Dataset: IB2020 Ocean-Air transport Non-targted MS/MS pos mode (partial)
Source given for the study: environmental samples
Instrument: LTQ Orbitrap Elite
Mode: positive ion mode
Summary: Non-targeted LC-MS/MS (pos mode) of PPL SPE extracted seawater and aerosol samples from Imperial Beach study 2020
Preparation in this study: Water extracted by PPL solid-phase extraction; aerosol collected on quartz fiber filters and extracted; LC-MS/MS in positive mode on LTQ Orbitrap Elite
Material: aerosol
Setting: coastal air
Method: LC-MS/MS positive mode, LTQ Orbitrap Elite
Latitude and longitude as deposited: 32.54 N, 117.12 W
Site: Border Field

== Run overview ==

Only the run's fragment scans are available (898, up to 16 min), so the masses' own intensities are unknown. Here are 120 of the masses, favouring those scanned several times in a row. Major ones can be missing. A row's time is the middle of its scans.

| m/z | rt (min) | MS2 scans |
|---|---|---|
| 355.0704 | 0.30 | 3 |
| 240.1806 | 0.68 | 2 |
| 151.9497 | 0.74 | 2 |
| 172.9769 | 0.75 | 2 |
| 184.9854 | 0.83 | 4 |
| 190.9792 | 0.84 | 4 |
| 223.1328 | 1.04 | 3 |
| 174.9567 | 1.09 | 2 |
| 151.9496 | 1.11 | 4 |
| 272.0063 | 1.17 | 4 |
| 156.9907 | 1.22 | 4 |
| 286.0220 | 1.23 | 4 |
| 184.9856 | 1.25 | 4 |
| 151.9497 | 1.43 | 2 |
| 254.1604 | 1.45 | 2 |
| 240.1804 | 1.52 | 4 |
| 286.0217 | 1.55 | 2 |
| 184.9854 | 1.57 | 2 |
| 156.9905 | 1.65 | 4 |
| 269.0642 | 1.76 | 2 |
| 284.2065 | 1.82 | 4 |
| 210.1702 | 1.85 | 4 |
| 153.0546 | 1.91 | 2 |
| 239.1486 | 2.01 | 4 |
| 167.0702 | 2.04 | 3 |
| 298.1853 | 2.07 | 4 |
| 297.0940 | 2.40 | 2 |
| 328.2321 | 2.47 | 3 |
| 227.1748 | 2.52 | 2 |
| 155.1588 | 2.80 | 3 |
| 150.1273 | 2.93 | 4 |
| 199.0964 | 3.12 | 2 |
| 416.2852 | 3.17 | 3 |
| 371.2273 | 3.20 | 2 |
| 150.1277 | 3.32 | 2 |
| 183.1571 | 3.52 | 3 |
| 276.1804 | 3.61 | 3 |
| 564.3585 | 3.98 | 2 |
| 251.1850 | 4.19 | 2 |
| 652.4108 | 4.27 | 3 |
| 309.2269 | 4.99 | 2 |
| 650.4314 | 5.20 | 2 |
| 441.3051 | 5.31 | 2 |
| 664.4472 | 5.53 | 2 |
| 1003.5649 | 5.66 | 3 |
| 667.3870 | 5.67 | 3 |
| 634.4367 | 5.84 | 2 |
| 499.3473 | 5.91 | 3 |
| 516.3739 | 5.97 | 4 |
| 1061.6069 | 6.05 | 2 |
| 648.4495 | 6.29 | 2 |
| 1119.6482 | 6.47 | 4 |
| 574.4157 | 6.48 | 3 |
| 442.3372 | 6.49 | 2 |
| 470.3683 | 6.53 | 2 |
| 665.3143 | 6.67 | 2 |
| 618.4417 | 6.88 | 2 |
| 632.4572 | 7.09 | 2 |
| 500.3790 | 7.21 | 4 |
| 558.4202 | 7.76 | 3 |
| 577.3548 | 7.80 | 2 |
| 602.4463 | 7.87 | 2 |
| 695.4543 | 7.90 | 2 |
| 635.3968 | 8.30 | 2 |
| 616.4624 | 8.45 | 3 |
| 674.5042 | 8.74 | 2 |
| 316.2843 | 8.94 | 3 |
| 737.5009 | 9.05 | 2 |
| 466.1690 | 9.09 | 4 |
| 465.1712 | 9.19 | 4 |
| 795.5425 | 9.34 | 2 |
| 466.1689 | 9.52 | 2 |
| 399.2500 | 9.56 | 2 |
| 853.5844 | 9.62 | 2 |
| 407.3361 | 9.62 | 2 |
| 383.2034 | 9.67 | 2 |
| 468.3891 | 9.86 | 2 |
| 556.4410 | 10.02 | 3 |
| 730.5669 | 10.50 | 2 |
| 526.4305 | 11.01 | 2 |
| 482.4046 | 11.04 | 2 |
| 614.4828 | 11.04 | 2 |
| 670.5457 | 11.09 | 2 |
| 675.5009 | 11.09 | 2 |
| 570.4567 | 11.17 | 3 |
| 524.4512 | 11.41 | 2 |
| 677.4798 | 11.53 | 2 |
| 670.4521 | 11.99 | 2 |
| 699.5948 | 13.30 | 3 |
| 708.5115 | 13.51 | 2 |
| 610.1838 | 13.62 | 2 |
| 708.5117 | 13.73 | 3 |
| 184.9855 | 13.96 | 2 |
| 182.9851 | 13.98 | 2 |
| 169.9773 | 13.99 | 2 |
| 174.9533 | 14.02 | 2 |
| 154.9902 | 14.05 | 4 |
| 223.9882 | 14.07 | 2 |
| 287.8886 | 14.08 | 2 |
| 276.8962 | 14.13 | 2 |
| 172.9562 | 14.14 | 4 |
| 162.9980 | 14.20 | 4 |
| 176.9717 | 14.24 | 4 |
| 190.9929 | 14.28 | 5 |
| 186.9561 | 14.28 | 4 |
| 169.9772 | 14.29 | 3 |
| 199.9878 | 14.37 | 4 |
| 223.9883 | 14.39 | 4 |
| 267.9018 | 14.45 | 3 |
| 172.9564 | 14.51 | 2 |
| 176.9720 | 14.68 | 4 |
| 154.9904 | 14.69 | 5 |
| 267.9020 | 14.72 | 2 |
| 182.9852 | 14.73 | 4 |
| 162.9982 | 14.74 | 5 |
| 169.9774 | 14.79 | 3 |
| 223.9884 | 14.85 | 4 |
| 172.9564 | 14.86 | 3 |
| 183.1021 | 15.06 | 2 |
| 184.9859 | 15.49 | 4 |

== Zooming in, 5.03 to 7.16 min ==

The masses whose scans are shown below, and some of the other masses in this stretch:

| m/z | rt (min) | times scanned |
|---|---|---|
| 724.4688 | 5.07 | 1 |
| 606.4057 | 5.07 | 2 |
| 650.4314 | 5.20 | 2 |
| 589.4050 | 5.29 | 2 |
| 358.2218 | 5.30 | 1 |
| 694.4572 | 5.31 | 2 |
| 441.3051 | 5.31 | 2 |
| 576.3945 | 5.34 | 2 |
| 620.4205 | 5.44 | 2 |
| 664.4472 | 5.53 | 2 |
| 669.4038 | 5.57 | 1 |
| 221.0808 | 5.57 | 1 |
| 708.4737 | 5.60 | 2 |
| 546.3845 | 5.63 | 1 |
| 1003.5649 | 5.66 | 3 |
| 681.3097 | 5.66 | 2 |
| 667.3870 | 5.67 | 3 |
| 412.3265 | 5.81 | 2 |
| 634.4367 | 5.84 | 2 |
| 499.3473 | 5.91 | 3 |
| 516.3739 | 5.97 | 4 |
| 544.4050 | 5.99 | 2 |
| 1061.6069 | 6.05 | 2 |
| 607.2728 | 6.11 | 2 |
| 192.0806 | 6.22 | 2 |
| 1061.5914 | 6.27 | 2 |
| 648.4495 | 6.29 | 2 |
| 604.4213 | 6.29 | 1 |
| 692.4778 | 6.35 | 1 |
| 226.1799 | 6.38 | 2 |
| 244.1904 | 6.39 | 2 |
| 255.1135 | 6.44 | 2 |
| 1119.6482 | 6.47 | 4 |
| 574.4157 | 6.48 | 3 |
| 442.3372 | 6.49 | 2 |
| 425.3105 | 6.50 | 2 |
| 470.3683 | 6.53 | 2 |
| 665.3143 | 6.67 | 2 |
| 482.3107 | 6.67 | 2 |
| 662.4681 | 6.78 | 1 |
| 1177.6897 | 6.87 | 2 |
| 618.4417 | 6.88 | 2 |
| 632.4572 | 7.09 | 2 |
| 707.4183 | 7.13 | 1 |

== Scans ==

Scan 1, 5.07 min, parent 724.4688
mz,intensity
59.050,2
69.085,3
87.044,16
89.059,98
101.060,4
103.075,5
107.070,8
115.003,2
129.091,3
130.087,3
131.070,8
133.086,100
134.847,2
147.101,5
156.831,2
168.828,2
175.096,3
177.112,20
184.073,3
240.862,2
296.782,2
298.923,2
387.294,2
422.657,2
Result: Best ion formula, uncertain: C32H70NO16+. Estimated probability 0.59.
Fragment ions:
  87.044 C4H7O2+
  89.059 C4H9O2+
  103.075 C5H11O2+
  107.070 C4H11O3+
  131.070 C6H11O3+
  133.086 C6H13O3+
  147.101 C7H15O3+
  177.112 C8H17O4+
Candidates for C32H66O16 [M+NH4]+, with the chance of each:
  OCCOCCOCCOCCOCCOCCOCCOCCCCOCCOCCOCCOCCOCCOCCOCCO (in silico), p=11%
  CCOCCOCCOCCOCCOCCOCCOCCOCCOCCOCCOCCOCCOCCOCCOCCO, p=4%
  something else, p=85%

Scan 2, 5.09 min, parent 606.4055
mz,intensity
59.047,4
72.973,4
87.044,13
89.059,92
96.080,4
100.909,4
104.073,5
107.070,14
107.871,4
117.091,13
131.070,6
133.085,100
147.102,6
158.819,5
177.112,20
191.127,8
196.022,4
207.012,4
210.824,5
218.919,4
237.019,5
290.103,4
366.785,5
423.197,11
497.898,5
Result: Likely formula C27H56O13 ([M+NH4]+, ion C27H60NO13+). Estimated probability 0.95. Likely class: Organooxygen compounds.
Fragment ions:
  87.044 C4H7O2+
  89.059 C4H9O2+
  107.070 C4H11O3+
  117.091 C6H13O2+
  131.070 C6H11O3+
  133.085 C6H13O3+
  147.102 C7H15O3+
  177.112 C8H17O4+
  191.127 C9H19O4+

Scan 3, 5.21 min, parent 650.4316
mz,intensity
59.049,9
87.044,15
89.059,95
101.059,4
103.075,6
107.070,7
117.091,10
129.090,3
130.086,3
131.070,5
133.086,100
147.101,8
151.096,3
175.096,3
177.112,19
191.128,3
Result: Likely formula C29H60O14 ([M+NH4]+, ion C29H64NO14+). Estimated probability 0.92. Likely class: Organooxygen compounds.
Fragment ions:
  59.049 C3H7O+
  87.044 C4H7O2+
  89.059 C4H9O2+
  103.075 C5H11O2+
  107.070 C4H11O3+
  117.091 C6H13O2+
  131.070 C6H11O3+
  133.086 C6H13O3+
  147.101 C7H15O3+
  177.112 C8H17O4+

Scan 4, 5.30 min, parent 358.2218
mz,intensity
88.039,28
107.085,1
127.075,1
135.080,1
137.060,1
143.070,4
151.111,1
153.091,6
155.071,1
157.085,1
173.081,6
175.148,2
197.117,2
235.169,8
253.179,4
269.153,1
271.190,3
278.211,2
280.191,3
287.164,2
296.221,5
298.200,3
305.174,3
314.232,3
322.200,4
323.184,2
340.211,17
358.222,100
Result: Likely formula C18H31NO6 ([M+H]+, ion C18H32NO6+). Estimated probability 0.76.
Fragment ions:
  88.039 C3H6NO2+
  107.085 C8H11+
  127.075 C7H11O2+
  135.080 C9H11O+
  137.060 C8H9O2+
  143.070 C7H11O3+
  153.091 C9H13O2+
  173.081 C8H13O4+ (C10H19NO2 lost)
  175.148 C13H19+ (C5H13NO6 lost)
  197.117 C11H17O3+ (C7H15NO3 lost)
  235.169 C15H23O2+ (C3H9NO4 lost)
  253.179 C15H25O3+ (C3H7NO3 lost)
  271.190 C15H27O4+ (C3H5NO2 lost)
  278.211 C17H28NO2+ (CH4O4 lost)
  280.191 C16H26NO3+ (C2H6O3 lost)
  287.164 C18H23O3+
  296.221 C17H30NO3+ (CH2O3 lost)
  298.200 C16H28NO4+ (C2H4O2 lost)
  305.174 C18H25O4+ (2 H2O + NH3 lost)
  314.232 C17H32NO4+ (CO2 lost)
  322.200 C18H28NO4+ (2 H2O lost)
  323.184 C18H27O5+ (H2O + NH3 lost)
  340.211 C18H30NO5+ (H2O lost)
  358.222 C18H32NO6+ precursor

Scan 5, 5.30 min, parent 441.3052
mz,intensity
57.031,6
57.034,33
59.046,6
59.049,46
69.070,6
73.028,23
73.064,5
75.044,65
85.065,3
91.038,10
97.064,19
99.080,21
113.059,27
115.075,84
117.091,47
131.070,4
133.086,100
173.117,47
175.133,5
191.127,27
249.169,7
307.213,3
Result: Likely formula C21H44O9 ([M+H]+, ion C21H45O9+). Estimated probability 0.98.
Fragment ions:
  57.034 C3H5O+
  59.049 C3H7O+
  69.070 C5H9+
  73.028 C3H5O2+
  73.064 C4H9O+
  75.044 C3H7O2+
  91.038 C3H7O3+
  97.064 C6H9O+
  99.080 C6H11O+
  113.059 C6H9O2+
  115.075 C6H11O2+
  117.091 C6H13O2+
  131.070 C6H11O3+
  133.086 C6H13O3+
  173.117 C9H17O3+
  175.133 C9H19O3+
  191.127 C9H19O4+
  249.169 C12H25O5+ (C9H20O4 lost)
Candidates for C21H44O9 [M+H]+, with the chance of each:
  CC(O)COC(C)COCC(COCC(C)OCC(C)O)OCC(C)OCC(C)O, p=11%
  CC(CO)OCC(C)OCC(C)OCC(C)OCC(C)OCC(C)OCC(O)CO, p=4%
  something else, p=85%

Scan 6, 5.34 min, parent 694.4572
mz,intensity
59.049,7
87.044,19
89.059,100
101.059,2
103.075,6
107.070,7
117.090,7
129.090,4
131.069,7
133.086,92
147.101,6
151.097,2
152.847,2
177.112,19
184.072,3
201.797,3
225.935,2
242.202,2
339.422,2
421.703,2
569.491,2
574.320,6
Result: Likely formula C31H64O15 ([M+NH4]+, ion C31H68NO15+). Estimated probability 0.84. Likely class: Organooxygen compounds.
Fragment ions:
  59.049 C3H7O+
  87.044 C4H7O2+
  89.059 C4H9O2+
  103.075 C5H11O2+
  107.070 C4H11O3+
  117.090 C6H13O2+
  131.069 C6H11O3+
  133.086 C6H13O3+
  147.101 C7H15O3+
  177.112 C8H17O4+

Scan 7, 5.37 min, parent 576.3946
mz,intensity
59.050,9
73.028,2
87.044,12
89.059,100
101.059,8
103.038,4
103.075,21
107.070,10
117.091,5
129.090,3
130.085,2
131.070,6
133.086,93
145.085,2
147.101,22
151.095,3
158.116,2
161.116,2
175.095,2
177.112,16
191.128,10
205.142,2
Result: Likely formula C26H54O12 ([M+NH4]+, ion C26H58NO12+). Estimated probability 0.96. Likely class: Organooxygen compounds.
Fragment ions:
  59.050 C3H7O+
  87.044 C4H7O2+
  89.059 C4H9O2+
  101.059 C5H9O2+
  103.075 C5H11O2+
  107.070 C4H11O3+
  117.091 C6H13O2+
  131.070 C6H11O3+
  133.086 C6H13O3+
  147.101 C7H15O3+
  177.112 C8H17O4+
  191.128 C9H19O4+
Candidates for C26H54O12 [M+NH4]+, with the chance of each:
  COCCOCCOCCOCCOCCOCCOCCOCCOCCOCCOCCOC(C)C, p=21%
  CCCOCCOCCOCCOCCOCCOCCOCCOCCOCCOCCOCCOC, p=9%
  CCCOCCOCCOCCOCC(COCCOCCOCCOC)OCCOCCOCCOC, p=4%
  something else, p=66%

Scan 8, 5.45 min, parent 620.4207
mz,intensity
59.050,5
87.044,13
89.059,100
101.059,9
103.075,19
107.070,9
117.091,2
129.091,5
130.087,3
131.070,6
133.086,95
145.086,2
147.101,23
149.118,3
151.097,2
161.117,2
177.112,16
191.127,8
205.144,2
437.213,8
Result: Likely formula C28H58O13 ([M+NH4]+, ion C28H62NO13+). Estimated probability 0.96. Likely class: Organooxygen compounds.
Fragment ions:
  59.050 C3H7O+
  87.044 C4H7O2+
  89.059 C4H9O2+
  101.059 C5H9O2+
  103.075 C5H11O2+
  107.070 C4H11O3+
  129.091 C7H13O2+
  131.070 C6H11O3+
  133.086 C6H13O3+
  147.101 C7H15O3+
  177.112 C8H17O4+
  191.127 C9H19O4+

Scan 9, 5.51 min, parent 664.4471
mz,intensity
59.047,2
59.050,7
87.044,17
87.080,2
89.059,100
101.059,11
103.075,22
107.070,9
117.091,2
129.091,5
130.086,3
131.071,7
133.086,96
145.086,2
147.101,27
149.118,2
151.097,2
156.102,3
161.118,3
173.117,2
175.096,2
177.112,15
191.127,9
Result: Likely formula C30H62O14 ([M+NH4]+, ion C30H66NO14+). Estimated probability 0.96. Likely class: Organooxygen compounds.
Fragment ions:
  59.050 C3H7O+
  87.044 C4H7O2+
  89.059 C4H9O2+
  101.059 C5H9O2+
  103.075 C5H11O2+
  107.070 C4H11O3+
  129.091 C7H13O2+
  131.071 C6H11O3+
  133.086 C6H13O3+
  147.101 C7H15O3+
  177.112 C8H17O4+
  191.127 C9H19O4+

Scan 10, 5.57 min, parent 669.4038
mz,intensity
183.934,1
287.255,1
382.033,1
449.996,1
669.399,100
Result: Elutes with scan 9, and the two masses fit one molecule, C30H62O14, as [M+NH4]+ there and [M+Na]+ here. The ion is then C30H62NaO14+.

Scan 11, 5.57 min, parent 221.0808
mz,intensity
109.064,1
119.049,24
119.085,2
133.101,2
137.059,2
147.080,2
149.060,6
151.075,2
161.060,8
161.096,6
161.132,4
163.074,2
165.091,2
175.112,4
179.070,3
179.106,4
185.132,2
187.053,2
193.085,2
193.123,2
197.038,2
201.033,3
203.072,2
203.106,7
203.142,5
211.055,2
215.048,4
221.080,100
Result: The ion is C12H13O4+. Estimated probability 1.00.
Fragment ions:
  109.064 C7H9O+ (C5H4O3 lost)
  119.049 C8H7O+ (C4H6O3 lost)
  119.085 C9H11+ (C3H2O4 lost)
  133.101 C10H13+ (C2O4 lost)
  137.059 C8H9O2+ (C4H4O2 lost)
  147.080 C10H11O+ (C2H2O3 lost)
  149.060 C9H9O2+ (C3H4O2 lost)
  151.075 C9H11O2+ (C3H2O2 lost)
  161.060 C10H9O2+ (C2H4O2 lost)
  163.074 C10H11O2+ (C2H2O2 lost)
  165.091 C10H13O2+ (C2O2 lost)
  179.070 C10H11O3+ (C2H2O lost)
  193.085 C11H13O3+ (CO lost)
  221.080 C12H13O4+ precursor

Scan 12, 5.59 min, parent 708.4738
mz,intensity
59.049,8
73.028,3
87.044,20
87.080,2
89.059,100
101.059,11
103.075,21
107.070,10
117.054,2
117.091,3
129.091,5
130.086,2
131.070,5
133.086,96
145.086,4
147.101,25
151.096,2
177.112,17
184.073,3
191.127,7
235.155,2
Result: Likely formula C32H66O15 ([M+NH4]+, ion C32H70NO15+). Estimated probability 0.85. Likely class: Organooxygen compounds.
Fragment ions:
  59.049 C3H7O+
  87.044 C4H7O2+
  89.059 C4H9O2+
  101.059 C5H9O2+
  103.075 C5H11O2+
  107.070 C4H11O3+
  129.091 C7H13O2+
  131.070 C6H11O3+
  133.086 C6H13O3+
  145.086 C7H13O3+
  147.101 C7H15O3+
  177.112 C8H17O4+
  191.127 C9H19O4+

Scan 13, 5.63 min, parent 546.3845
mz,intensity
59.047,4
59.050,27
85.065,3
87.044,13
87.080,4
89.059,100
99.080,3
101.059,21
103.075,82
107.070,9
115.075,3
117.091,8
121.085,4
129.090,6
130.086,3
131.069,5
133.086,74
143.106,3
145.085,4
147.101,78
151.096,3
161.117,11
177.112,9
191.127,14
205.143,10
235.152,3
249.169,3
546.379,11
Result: Best ion formula, uncertain: C25H56NO11+. Estimated probability 0.61.
Fragment ions:
  59.050 C3H7O+
  87.044 C4H7O2+
  89.059 C4H9O2+
  101.059 C5H9O2+
  103.075 C5H11O2+
  107.070 C4H11O3+
  117.091 C6H13O2+
  129.090 C7H13O2+
  131.069 C6H11O3+
  133.086 C6H13O3+
  145.085 C7H13O3+
  147.101 C7H15O3+
  161.117 C8H17O3+
  177.112 C8H17O4+
  191.127 C9H19O4+
  205.143 C10H21O4+
  546.379 C25H56NO11+ precursor
Candidates for C25H52O11 [M+NH4]+, with the chance of each:
  CCCCOCCOCCOCCOCCOCCOCCOCCOCCOCCOCCOC, p=24%
  something else, p=76%

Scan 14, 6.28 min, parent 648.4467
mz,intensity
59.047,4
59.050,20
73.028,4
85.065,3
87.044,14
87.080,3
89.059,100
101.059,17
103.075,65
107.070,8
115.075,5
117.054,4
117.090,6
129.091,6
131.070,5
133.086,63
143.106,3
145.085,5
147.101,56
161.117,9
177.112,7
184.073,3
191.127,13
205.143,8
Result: Tentative formulas, best first: C37H62NO8+ 0.72. Assuming C37H62NO8+: assigned product ions: 205.143 C10H21O4+, 191.127 C9H19O4+, 161.117 C8H17O3+, 147.101 C7H15O3+, 145.085 C7H13O3+, 131.070 C6H11O3+, 129.091 C7H13O2+, 117.090 C6H13O2+, 115.075 C6H11O2+, 107.070 C4H11O3+, 103.075 C5H11O2+, 101.059 C5H9O2+, 87.044 C4H7O2+, 59.050 C3H7O+. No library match.

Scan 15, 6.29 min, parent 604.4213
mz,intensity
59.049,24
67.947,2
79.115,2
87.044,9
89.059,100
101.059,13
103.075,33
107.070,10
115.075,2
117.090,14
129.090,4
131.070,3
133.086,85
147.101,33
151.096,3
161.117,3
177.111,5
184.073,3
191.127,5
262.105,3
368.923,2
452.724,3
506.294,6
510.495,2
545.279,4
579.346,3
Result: By mass alone: 147.101 C7H15O3+, 133.086 C6H13O3+, 107.070 C4H11O3+, 103.075 C5H11O2+, 101.059 C5H9O2+, 89.059 C4H9O2+, 87.044 C4H7O2+, 59.049 C3H7O+. Often a marker: 133.086 (polyethylene glycol unit), 89.059 (polyethylene glycol unit); isomers are possible. Tentative formulas, best first: C35H58NO7+ 0.31. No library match.

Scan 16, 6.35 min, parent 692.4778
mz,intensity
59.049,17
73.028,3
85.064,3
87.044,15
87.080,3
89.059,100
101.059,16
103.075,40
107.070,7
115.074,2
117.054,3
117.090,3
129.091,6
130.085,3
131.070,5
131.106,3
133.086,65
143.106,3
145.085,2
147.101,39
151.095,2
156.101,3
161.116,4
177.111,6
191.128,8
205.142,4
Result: Likely formula C32H66O14 ([M+NH4]+, ion C32H70NO14+). Estimated probability 0.81. Likely class: Organooxygen compounds.
Fragment ions:
  59.049 C3H7O+
  87.044 C4H7O2+
  89.059 C4H9O2+
  101.059 C5H9O2+
  103.075 C5H11O2+
  107.070 C4H11O3+
  129.091 C7H13O2+
  131.070 C6H11O3+
  133.086 C6H13O3+
  147.101 C7H15O3+
  161.116 C8H17O3+
  177.111 C8H17O4+
  191.128 C9H19O4+
  205.142 C10H21O4+

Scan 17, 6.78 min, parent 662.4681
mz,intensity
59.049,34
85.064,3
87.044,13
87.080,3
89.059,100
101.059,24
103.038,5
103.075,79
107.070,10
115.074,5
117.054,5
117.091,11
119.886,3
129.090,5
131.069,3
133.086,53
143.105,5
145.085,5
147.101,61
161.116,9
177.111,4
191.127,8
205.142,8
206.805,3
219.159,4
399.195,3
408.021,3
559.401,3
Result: Likely formula C31H64O13 ([M+NH4]+, ion C31H68NO13+). Estimated probability 0.81. Likely class: Organooxygen compounds.
Fragment ions:
  59.049 C3H7O+
  87.044 C4H7O2+
  89.059 C4H9O2+
  101.059 C5H9O2+
  103.038 C4H7O3+
  103.075 C5H11O2+
  107.070 C4H11O3+
  115.074 C6H11O2+
  117.054 C5H9O3+
  117.091 C6H13O2+
  129.090 C7H13O2+
  133.086 C6H13O3+
  145.085 C7H13O3+
  147.101 C7H15O3+
  161.116 C8H17O3+
  191.127 C9H19O4+

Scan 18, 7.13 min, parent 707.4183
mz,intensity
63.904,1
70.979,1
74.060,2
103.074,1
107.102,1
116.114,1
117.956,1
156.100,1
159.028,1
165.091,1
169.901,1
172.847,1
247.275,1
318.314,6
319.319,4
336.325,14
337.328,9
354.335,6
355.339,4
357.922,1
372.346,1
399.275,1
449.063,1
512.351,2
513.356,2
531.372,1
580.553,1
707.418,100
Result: By mass alone: 165.091 C10H13O2+, 74.060 C3H8NO+. Formula: undetermined. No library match.

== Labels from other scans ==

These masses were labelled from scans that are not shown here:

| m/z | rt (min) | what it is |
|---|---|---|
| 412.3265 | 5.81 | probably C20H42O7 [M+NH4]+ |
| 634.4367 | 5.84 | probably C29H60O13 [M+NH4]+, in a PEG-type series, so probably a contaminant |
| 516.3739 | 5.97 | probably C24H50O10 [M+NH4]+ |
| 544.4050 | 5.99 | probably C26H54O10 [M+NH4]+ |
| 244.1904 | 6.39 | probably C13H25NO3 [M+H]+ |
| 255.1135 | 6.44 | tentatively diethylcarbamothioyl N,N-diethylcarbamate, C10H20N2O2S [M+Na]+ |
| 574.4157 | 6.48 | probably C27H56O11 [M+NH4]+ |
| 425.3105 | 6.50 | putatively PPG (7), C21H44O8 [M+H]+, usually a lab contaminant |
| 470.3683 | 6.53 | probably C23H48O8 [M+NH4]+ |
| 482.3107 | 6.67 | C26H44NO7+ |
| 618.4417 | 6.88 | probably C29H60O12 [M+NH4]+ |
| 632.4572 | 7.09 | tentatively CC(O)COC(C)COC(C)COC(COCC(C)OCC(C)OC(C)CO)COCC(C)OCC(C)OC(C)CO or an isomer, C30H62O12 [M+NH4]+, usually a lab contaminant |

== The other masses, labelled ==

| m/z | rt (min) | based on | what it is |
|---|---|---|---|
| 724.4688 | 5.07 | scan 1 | tentatively C32H70NO16+, in a PEG-type series, so probably a contaminant |
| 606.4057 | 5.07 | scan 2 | probably C27H56O13 [M+NH4]+ |
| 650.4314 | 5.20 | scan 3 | probably C29H60O14 [M+NH4]+ |
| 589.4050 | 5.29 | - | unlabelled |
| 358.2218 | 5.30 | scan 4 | probably C18H31NO6 [M+H]+ |
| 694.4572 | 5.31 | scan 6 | probably C31H64O15 [M+NH4]+ |
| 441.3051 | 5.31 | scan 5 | probably C21H44O9 [M+H]+ |
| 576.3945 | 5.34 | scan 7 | probably C26H54O12 [M+NH4]+ |
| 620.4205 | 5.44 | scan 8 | probably C28H58O13 [M+NH4]+ |
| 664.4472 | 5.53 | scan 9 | probably C30H62O14 [M+NH4]+ |
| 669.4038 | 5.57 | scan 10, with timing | probably [M+Na]+ of the molecule that gives 664.4472 (C30H62O14) |
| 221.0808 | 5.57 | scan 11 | C12H13O4+ |
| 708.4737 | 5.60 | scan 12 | probably C32H66O15 [M+NH4]+ |
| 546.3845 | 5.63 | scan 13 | tentatively C25H56NO11+, in a PEG-type series, so probably a contaminant |
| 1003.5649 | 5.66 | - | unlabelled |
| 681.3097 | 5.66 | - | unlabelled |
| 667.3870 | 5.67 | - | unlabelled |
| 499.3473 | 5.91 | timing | probably [M+H]+ of the molecule that gives 516.3739 (C24H50O10) |
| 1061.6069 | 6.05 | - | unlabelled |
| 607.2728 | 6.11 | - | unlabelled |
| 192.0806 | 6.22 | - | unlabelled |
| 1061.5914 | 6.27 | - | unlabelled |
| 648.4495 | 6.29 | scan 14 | unlabelled |
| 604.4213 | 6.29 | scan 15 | unlabelled |
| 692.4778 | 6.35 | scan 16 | probably C32H66O14 [M+NH4]+ |
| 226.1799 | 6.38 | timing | probably [M+H-H2O]+ of the molecule that gives 244.1904 (C13H25NO3) |
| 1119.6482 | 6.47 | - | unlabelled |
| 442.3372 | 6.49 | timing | probably [M+NH4]+ of the molecule that gives 425.3105 (putatively PPG (7)), usually a lab contaminant |
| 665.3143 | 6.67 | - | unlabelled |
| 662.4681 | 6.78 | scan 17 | probably C31H64O13 [M+NH4]+ |
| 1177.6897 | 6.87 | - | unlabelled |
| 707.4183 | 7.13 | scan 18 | unlabelled |

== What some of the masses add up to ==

- At 5.53 min, 2 masses probably come from one molecule, C30H62O14: 664.4472 [M+NH4]+ and 669.4038 [M+Na]+.
- At 5.97 min, 2 masses probably come from one molecule, C24H50O10: 516.3739 [M+NH4]+ and 499.3473 [M+H]+.
- At 6.39 min, 2 masses probably come from one molecule, C13H25NO3: 244.1904 [M+H]+ and 226.1799 [M+H-H2O]+.
- At 6.50 min, 2 masses probably come from one molecule, putatively PPG (7) (C21H44O8), usually a lab contaminant: 425.3105 [M+H]+ and 442.3372 [M+NH4]+.